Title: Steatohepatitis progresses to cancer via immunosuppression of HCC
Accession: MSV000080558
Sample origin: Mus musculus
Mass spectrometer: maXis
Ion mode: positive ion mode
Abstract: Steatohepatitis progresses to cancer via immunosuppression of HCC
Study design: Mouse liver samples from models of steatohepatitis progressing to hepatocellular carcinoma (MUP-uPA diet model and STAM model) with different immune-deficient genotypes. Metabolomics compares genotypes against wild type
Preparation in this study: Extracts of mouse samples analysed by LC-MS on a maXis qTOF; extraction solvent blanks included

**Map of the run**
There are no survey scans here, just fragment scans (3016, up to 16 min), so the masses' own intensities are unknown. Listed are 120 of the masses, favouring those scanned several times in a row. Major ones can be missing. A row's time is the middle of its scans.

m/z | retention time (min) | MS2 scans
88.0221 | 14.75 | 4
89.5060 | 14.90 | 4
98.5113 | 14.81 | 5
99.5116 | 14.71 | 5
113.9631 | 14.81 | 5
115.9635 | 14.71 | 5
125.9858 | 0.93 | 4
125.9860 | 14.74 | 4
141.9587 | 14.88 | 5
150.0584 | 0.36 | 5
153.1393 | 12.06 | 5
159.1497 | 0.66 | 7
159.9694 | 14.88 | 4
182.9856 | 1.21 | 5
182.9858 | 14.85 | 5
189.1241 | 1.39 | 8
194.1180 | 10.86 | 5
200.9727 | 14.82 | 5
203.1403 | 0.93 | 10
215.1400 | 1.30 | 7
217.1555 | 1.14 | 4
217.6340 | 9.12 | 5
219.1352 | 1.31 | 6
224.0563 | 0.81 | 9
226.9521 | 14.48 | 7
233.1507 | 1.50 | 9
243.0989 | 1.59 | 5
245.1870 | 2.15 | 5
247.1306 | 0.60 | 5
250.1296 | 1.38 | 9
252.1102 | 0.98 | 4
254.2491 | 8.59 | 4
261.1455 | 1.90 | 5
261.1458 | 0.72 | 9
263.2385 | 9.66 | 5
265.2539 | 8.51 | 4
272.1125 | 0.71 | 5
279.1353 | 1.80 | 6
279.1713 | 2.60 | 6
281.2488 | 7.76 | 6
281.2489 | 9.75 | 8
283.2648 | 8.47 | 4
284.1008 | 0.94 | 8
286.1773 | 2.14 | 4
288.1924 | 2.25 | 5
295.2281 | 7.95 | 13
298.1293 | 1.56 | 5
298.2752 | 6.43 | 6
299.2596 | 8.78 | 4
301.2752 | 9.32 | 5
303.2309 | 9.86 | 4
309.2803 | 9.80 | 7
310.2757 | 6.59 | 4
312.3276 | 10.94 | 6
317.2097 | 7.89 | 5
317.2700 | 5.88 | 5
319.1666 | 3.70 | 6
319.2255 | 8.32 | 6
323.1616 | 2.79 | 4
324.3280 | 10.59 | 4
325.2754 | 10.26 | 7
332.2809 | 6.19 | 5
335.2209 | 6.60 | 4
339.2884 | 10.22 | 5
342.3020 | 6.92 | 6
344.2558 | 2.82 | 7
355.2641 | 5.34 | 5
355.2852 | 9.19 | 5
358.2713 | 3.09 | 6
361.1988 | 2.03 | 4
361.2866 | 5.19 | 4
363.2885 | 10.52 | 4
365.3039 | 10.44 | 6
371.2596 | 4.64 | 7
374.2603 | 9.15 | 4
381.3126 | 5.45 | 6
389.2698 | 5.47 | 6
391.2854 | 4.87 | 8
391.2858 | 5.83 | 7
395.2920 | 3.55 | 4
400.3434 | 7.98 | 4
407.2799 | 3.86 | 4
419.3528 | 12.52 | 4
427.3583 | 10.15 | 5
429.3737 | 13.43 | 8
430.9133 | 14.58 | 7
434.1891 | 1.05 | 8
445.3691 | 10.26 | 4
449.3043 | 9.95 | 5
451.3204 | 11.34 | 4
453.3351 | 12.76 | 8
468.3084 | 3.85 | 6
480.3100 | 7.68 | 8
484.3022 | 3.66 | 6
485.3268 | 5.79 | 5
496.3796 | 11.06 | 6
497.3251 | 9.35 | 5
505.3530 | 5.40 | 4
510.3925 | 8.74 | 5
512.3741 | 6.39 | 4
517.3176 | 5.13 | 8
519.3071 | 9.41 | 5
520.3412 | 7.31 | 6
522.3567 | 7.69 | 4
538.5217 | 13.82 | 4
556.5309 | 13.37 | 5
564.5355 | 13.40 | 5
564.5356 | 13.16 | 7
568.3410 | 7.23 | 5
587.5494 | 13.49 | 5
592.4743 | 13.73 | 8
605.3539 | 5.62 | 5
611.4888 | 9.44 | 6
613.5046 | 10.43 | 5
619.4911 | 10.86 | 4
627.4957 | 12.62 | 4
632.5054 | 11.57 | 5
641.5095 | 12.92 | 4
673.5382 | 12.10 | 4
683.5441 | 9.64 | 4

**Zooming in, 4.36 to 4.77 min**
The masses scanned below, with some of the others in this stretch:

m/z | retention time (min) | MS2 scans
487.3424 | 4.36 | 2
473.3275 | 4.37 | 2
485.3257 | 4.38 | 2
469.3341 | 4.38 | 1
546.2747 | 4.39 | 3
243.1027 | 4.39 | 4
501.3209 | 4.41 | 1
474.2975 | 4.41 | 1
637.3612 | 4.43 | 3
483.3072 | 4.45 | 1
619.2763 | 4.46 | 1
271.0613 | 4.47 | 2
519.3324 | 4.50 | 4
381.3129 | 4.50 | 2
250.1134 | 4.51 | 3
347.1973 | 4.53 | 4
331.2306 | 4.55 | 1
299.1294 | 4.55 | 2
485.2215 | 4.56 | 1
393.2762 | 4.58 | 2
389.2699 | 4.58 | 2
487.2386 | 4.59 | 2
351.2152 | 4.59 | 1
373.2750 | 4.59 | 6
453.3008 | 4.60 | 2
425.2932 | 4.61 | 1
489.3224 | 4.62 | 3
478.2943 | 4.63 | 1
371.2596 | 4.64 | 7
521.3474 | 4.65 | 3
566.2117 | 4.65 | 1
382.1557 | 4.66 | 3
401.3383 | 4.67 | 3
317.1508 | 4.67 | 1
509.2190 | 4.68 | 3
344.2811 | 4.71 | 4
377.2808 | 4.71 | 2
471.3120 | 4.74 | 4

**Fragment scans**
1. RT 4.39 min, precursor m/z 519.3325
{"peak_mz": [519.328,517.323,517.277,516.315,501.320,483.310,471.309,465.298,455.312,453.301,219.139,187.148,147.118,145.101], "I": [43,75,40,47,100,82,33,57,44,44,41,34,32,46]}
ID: Composition C30H47O7+; not identified further.

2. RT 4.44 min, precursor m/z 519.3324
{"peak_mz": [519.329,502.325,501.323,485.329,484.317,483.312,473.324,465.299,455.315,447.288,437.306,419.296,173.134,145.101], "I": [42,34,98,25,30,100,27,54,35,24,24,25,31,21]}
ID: C30H47O7+; most likely C30H46O7 as [M+H]+. No structure assigned.
Peak assignments: 519.329: precursor; 501.323: C30H45O6+ (H2O lost); 483.312: C30H43O5+ (2 H2O lost); 465.299: C30H41O4+ (3 H2O lost); 455.315: C29H43O4+ (CH2O2 + H2O lost); 447.288: C30H39O3+; 437.306: C29H41O3+; 419.296: C29H39O2+; 173.134: C13H17+; 145.101: C11H13+

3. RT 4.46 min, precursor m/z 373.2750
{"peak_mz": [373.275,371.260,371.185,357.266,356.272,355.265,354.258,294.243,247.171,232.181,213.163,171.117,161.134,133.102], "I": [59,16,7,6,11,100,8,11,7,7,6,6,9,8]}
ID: Composition C24H37O3+; not identified further. Likely class: Steroids and steroid derivatives.
Peak assignments: 373.275: precursor; 356.272: C24H36O2+•; 355.265: C24H35O2+ (H2O lost); 247.171: C16H23O2+; 213.163: C16H21+; 171.117: C13H15+; 133.102: C10H13+

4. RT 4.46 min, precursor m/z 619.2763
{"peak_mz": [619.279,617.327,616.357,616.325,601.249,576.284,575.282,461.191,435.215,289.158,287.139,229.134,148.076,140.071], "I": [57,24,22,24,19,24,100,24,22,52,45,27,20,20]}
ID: C33H39N4O8+; most likely C33H38N4O8 as [M+H]+. No structure assigned. A better scan would help confirm this.
Candidates for C33H38N4O8 [M+H]+, with the chance of each: C=CC1=C(C)C(Cc2[nH]c(C3c4[nH]c(CC5NC(=O)C(C)=C5CCO)c(C)c4C(=O)C3C(=O)O)c(CCC(=O)O)c2C)NC1=O (in silico) 0.13; other 0.87
Peak assignments: 619.279: precursor; 461.191: C23H29N2O8+; 289.158: C21H21O+; 287.139: C16H19N2O3+; 229.134: C14H17N2O+; 148.076: C9H10NO+; 140.071: C7H10NO2+

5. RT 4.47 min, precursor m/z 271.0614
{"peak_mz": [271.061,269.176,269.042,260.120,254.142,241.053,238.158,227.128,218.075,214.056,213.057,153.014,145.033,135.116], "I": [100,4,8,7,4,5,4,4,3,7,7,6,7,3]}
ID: Ion formula probably C15H11O5+. A better scan would help confirm this.

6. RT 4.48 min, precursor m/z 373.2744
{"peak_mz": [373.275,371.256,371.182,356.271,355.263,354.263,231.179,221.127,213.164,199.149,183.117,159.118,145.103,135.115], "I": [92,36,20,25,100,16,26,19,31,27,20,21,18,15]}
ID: Composition C24H37O3+; not identified further.

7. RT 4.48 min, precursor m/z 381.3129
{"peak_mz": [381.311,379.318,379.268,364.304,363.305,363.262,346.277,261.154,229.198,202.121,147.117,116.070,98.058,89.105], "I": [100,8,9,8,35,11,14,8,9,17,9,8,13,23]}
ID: Composition C22H41N2O3+; not identified further. A better scan would help confirm this.

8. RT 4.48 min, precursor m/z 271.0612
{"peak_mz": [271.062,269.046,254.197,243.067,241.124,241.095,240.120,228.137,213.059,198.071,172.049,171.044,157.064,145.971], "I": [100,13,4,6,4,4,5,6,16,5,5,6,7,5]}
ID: Losses from the precursor: CO to 243.067.

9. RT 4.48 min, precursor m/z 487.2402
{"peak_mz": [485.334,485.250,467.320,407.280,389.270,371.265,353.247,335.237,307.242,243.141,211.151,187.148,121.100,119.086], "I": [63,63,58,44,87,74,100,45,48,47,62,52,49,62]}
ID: By mass alone: 119.086 C9H11+.

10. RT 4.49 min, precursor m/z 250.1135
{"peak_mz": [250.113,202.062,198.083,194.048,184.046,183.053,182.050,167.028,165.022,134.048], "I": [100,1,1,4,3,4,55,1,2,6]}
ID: [M+H]+ of C11H15N5S; best candidate, uncertain: N-(3-methylbut-2-enyl)-2-methylsulfanyl-7H-purin-6-amine, CSc1nc(NCC=C(C)C)c2[nH]cnc2n1. A better scan would help confirm this.
Candidates for C11H15N5S [M+H]+, with the chance of each: N-(3-methylbut-2-enyl)-2-methylsulfanyl-7H-purin-6-amine, CSc1nc(NCC=C(C)C)c2[nH]cnc2n1 0.54; other 0.46
Peak assignments: 250.113: precursor; 182.050: C6H8N5S+ (C5H8 lost)

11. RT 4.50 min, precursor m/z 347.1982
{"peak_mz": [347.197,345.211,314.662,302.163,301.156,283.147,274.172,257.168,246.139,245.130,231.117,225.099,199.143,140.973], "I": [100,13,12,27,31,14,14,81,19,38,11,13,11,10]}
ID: Ion formula probably C19H27N2O4+. A better scan would help confirm this.

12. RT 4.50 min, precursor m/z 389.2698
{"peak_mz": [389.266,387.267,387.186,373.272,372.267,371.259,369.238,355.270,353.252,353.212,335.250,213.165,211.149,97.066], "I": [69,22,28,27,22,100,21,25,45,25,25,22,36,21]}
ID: Losses from the precursor: H2O to 371.259.

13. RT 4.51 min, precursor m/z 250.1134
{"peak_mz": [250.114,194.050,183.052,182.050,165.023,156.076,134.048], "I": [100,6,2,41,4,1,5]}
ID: [M+H]+ of C11H15N5S; best candidate, uncertain: N-(3-methylbut-2-enyl)-2-methylsulfanyl-7H-purin-6-amine, CSc1nc(NCC=C(C)C)c2[nH]cnc2n1. A better scan would help confirm this.
Candidates for C11H15N5S [M+H]+, with the chance of each: N-(3-methylbut-2-enyl)-2-methylsulfanyl-7H-purin-6-amine, CSc1nc(NCC=C(C)C)c2[nH]cnc2n1 0.54; other 0.46
Peak assignments: 250.114: precursor; 194.050: C7H8N5S+ (C4H8 lost); 182.050: C6H8N5S+ (C5H8 lost); 165.023: C6H5N4S+ (C5H11N lost)

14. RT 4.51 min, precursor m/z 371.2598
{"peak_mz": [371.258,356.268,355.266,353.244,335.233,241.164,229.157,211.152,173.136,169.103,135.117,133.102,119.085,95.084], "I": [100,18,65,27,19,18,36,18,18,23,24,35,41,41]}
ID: Composition C24H35O3+; not identified further.

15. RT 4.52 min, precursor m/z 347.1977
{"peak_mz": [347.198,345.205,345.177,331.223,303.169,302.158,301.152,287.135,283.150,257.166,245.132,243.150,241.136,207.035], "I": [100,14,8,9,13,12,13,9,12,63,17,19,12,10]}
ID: C19H27N2O4+; most likely C19H26N2O4 as [M+H]+. No structure assigned.

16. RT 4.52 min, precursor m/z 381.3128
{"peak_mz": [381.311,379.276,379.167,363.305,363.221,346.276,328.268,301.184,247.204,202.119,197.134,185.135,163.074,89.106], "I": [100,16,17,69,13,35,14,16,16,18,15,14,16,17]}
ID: Composition C22H41N2O3+; not identified further. A better scan would help confirm this.

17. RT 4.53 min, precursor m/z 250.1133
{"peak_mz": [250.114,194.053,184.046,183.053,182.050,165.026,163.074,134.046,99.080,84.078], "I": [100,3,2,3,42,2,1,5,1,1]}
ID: [M+H]+ of C11H15N5S; best candidate, uncertain: N-(3-methylbut-2-enyl)-2-methylsulfanyl-7H-purin-6-amine, CSc1nc(NCC=C(C)C)c2[nH]cnc2n1. A better scan would help confirm this.
Candidates for C11H15N5S [M+H]+, with the chance of each: N-(3-methylbut-2-enyl)-2-methylsulfanyl-7H-purin-6-amine, CSc1nc(NCC=C(C)C)c2[nH]cnc2n1 0.54; other 0.46
Peak assignments: 250.114: precursor; 182.050: C6H8N5S+ (C5H8 lost); 134.046: C5H4N5+

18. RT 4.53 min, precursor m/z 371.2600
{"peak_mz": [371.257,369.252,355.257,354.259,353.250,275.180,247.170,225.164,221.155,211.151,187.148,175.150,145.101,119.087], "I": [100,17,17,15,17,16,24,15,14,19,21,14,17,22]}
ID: Composition C24H35O3+; not identified further.

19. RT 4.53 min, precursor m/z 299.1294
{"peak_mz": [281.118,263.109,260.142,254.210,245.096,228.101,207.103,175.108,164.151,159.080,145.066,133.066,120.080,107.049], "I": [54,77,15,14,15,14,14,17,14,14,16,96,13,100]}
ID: Losses from the precursor: H2O to 281.118. By mass alone: 120.080 C8H10N+, 107.049 C7H7O+.

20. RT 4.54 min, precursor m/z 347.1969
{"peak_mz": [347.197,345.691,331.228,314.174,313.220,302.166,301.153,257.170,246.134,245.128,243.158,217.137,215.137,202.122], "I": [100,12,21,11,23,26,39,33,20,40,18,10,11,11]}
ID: Ion formula probably C19H27N2O4+. A better scan would help confirm this.

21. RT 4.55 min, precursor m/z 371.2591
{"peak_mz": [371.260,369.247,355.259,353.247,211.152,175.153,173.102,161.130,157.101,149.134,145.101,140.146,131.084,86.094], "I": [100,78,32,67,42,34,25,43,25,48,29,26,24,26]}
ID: Composition C24H35O3+; not identified further. Much of the strong signal is not assigned to this ion.

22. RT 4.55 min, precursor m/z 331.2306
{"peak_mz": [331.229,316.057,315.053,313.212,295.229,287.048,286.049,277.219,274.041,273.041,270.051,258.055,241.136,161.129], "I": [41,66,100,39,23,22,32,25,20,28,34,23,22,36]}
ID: By mass alone: 161.129 C7H17N2O2+.

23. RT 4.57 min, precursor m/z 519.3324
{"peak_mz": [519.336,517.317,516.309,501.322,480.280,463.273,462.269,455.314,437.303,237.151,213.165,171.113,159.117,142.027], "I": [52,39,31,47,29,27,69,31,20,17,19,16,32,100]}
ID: Losses from the precursor: H2O to 501.322, CH2O2 + H2O to 455.314. By mass alone: 159.117 C12H15+.

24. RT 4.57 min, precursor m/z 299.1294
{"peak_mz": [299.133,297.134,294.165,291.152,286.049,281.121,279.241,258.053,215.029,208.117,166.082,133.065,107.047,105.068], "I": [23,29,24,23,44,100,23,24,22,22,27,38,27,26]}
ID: No confident match or formula.

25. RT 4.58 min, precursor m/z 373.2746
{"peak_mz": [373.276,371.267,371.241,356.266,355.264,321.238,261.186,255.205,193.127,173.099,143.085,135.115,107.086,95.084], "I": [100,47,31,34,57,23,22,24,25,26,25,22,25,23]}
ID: Losses from the precursor: H2O to 355.264. By mass alone: 143.085 C11H11+, 107.086 C8H11+.

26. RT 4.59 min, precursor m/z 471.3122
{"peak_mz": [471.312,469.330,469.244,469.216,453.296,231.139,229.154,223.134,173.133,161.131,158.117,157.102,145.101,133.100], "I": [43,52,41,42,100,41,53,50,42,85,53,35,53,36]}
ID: Ion formula probably C29H43O5+.

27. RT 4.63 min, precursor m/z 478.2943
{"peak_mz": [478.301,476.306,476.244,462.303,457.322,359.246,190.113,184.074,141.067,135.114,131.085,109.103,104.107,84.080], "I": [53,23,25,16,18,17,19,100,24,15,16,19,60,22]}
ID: LPC 15:2, C23H44NO7P, [M+H]+; lysophosphatidylcholine by its class-specific fragments. Double-bond position and branching are not determined.
Peak assignments: 359.246: C22H33NO3+•; 184.074: C5H15NO4P+; 141.067: C4H14O3P+; 131.085: C10H11+; 104.107: C5H14NO+

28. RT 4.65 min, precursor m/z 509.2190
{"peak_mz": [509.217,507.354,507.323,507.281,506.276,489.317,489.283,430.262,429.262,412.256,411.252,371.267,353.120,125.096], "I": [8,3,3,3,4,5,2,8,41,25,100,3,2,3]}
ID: C24H38NaO8S+; most likely C24H38O8S as [M+Na]+. No structure assigned. Likely class: Steroids and steroid derivatives.
Candidates for C24H38O8S [M+Na]+, with the chance of each: CC(CCC(=O)O)C1CCC2C3C(O)CC4CC(OS(=O)(=O)O)CCC4(C)C3CC(=O)C12C (in silico) 0.13; CC(CCC(=O)O)C1CCC2C3C(OS(=O)(=O)O)CC4CC(=O)CCC4(C)C3CC(O)C12C 0.13; CC(CCC(=O)O)C1CCC2C3C(=O)CC4CC(O)CCC4(C)C3CC(OS(=O)(=O)O)C12C (in silico) 0.03; other 0.71
Peak assignments: 509.217: precursor; 429.262: C24H38NaO5+ (SO3 lost); 411.252: C24H36NaO4+ (H2O4S lost)

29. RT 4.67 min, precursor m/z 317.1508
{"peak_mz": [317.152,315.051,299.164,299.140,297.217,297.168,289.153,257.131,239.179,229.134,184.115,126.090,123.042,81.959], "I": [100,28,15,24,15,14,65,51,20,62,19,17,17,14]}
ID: Losses from the precursor: H2O to 299.140.

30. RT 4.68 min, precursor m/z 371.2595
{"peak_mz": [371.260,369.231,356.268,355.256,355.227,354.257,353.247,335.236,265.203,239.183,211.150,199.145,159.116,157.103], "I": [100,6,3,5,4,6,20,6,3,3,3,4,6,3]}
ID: Composition C24H35O3+; not identified further.
Peak assignments: 371.260: precursor; 355.227: C23H31O3+ (CH4 lost); 354.257: C24H34O2+•; 353.247: C24H33O2+ (H2O lost); 335.236: C24H31O+ (2 H2O lost); 159.116: C12H15+

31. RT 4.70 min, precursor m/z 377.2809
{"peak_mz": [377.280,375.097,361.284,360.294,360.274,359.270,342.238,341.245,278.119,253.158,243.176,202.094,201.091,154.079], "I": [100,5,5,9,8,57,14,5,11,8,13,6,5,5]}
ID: Composition C22H37N2O3+; not identified further.
Peak assignments: 377.280: precursor; 359.270: C22H35N2O2+ (H2O lost); 243.176: C17H23O+; 201.091: C13H13O2+

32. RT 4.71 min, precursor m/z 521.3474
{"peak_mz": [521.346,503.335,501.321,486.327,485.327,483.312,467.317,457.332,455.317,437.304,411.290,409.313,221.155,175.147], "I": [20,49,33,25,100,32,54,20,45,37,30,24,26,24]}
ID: Composition C30H49O7+; not identified further.
Peak assignments: 521.346: precursor; 503.335: C30H47O6+ (H2O lost); 485.327: C30H45O5+ (2 H2O lost); 467.317: C30H43O4+ (3 H2O lost); 457.332: C29H45O4+ (CH2O2 + H2O lost); 455.317: C29H43O4+; 437.304: C29H41O3+; 411.290: C27H39O3+; 175.147: C13H19+

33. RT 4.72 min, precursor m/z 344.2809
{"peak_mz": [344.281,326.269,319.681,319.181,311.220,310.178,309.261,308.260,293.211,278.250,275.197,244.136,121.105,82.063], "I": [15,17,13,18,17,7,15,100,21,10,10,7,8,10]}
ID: Composition C19H38NO4+; not identified further.
Peak assignments: 344.281: precursor; 326.269: C19H36NO3+ (H2O lost); 308.260: C19H34NO2+ (2 H2O lost)

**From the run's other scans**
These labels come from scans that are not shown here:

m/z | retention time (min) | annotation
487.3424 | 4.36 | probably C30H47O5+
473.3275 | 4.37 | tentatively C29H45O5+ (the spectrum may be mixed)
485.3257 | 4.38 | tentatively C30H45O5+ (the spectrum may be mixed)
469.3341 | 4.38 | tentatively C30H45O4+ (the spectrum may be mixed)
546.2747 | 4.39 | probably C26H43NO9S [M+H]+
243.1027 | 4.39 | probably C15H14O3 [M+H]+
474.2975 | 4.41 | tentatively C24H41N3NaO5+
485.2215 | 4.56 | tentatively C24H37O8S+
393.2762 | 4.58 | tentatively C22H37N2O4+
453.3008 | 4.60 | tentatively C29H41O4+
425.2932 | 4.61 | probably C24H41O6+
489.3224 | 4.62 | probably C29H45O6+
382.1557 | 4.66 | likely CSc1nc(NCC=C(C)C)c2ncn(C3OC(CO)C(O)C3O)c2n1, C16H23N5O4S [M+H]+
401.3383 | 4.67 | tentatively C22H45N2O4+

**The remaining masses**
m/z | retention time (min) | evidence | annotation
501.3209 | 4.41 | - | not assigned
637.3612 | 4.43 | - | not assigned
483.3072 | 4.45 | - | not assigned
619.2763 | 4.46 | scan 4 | probably C33H38N4O8 [M+H]+
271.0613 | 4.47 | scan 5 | tentatively C15H11O5+
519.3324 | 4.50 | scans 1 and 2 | probably C30H46O7 [M+H]+
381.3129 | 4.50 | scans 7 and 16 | probably C22H41N2O3+
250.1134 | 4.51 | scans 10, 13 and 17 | tentatively N-(3-methylbut-2-enyl)-2-methylsulfanyl-7H-purin-6-amine, C11H15N5S [M+H]+
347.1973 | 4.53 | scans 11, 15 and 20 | probably C19H26N2O4 [M+H]+
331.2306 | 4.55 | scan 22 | not assigned
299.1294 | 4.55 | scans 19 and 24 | not assigned
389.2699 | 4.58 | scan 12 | not assigned
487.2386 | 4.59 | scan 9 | not assigned
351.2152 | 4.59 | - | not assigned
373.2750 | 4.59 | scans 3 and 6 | C24H37O3+
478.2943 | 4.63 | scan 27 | LPC 15:2, C23H44NO7P [M+H]+
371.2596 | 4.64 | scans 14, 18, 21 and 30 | probably C24H35O3+
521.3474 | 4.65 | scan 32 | C30H49O7+
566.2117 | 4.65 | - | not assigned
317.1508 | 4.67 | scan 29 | not assigned
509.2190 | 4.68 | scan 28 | probably C24H38O8S [M+Na]+
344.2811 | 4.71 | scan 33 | C19H38NO4+
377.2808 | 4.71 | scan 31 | C22H37N2O3+
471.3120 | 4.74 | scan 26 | tentatively C29H43O5+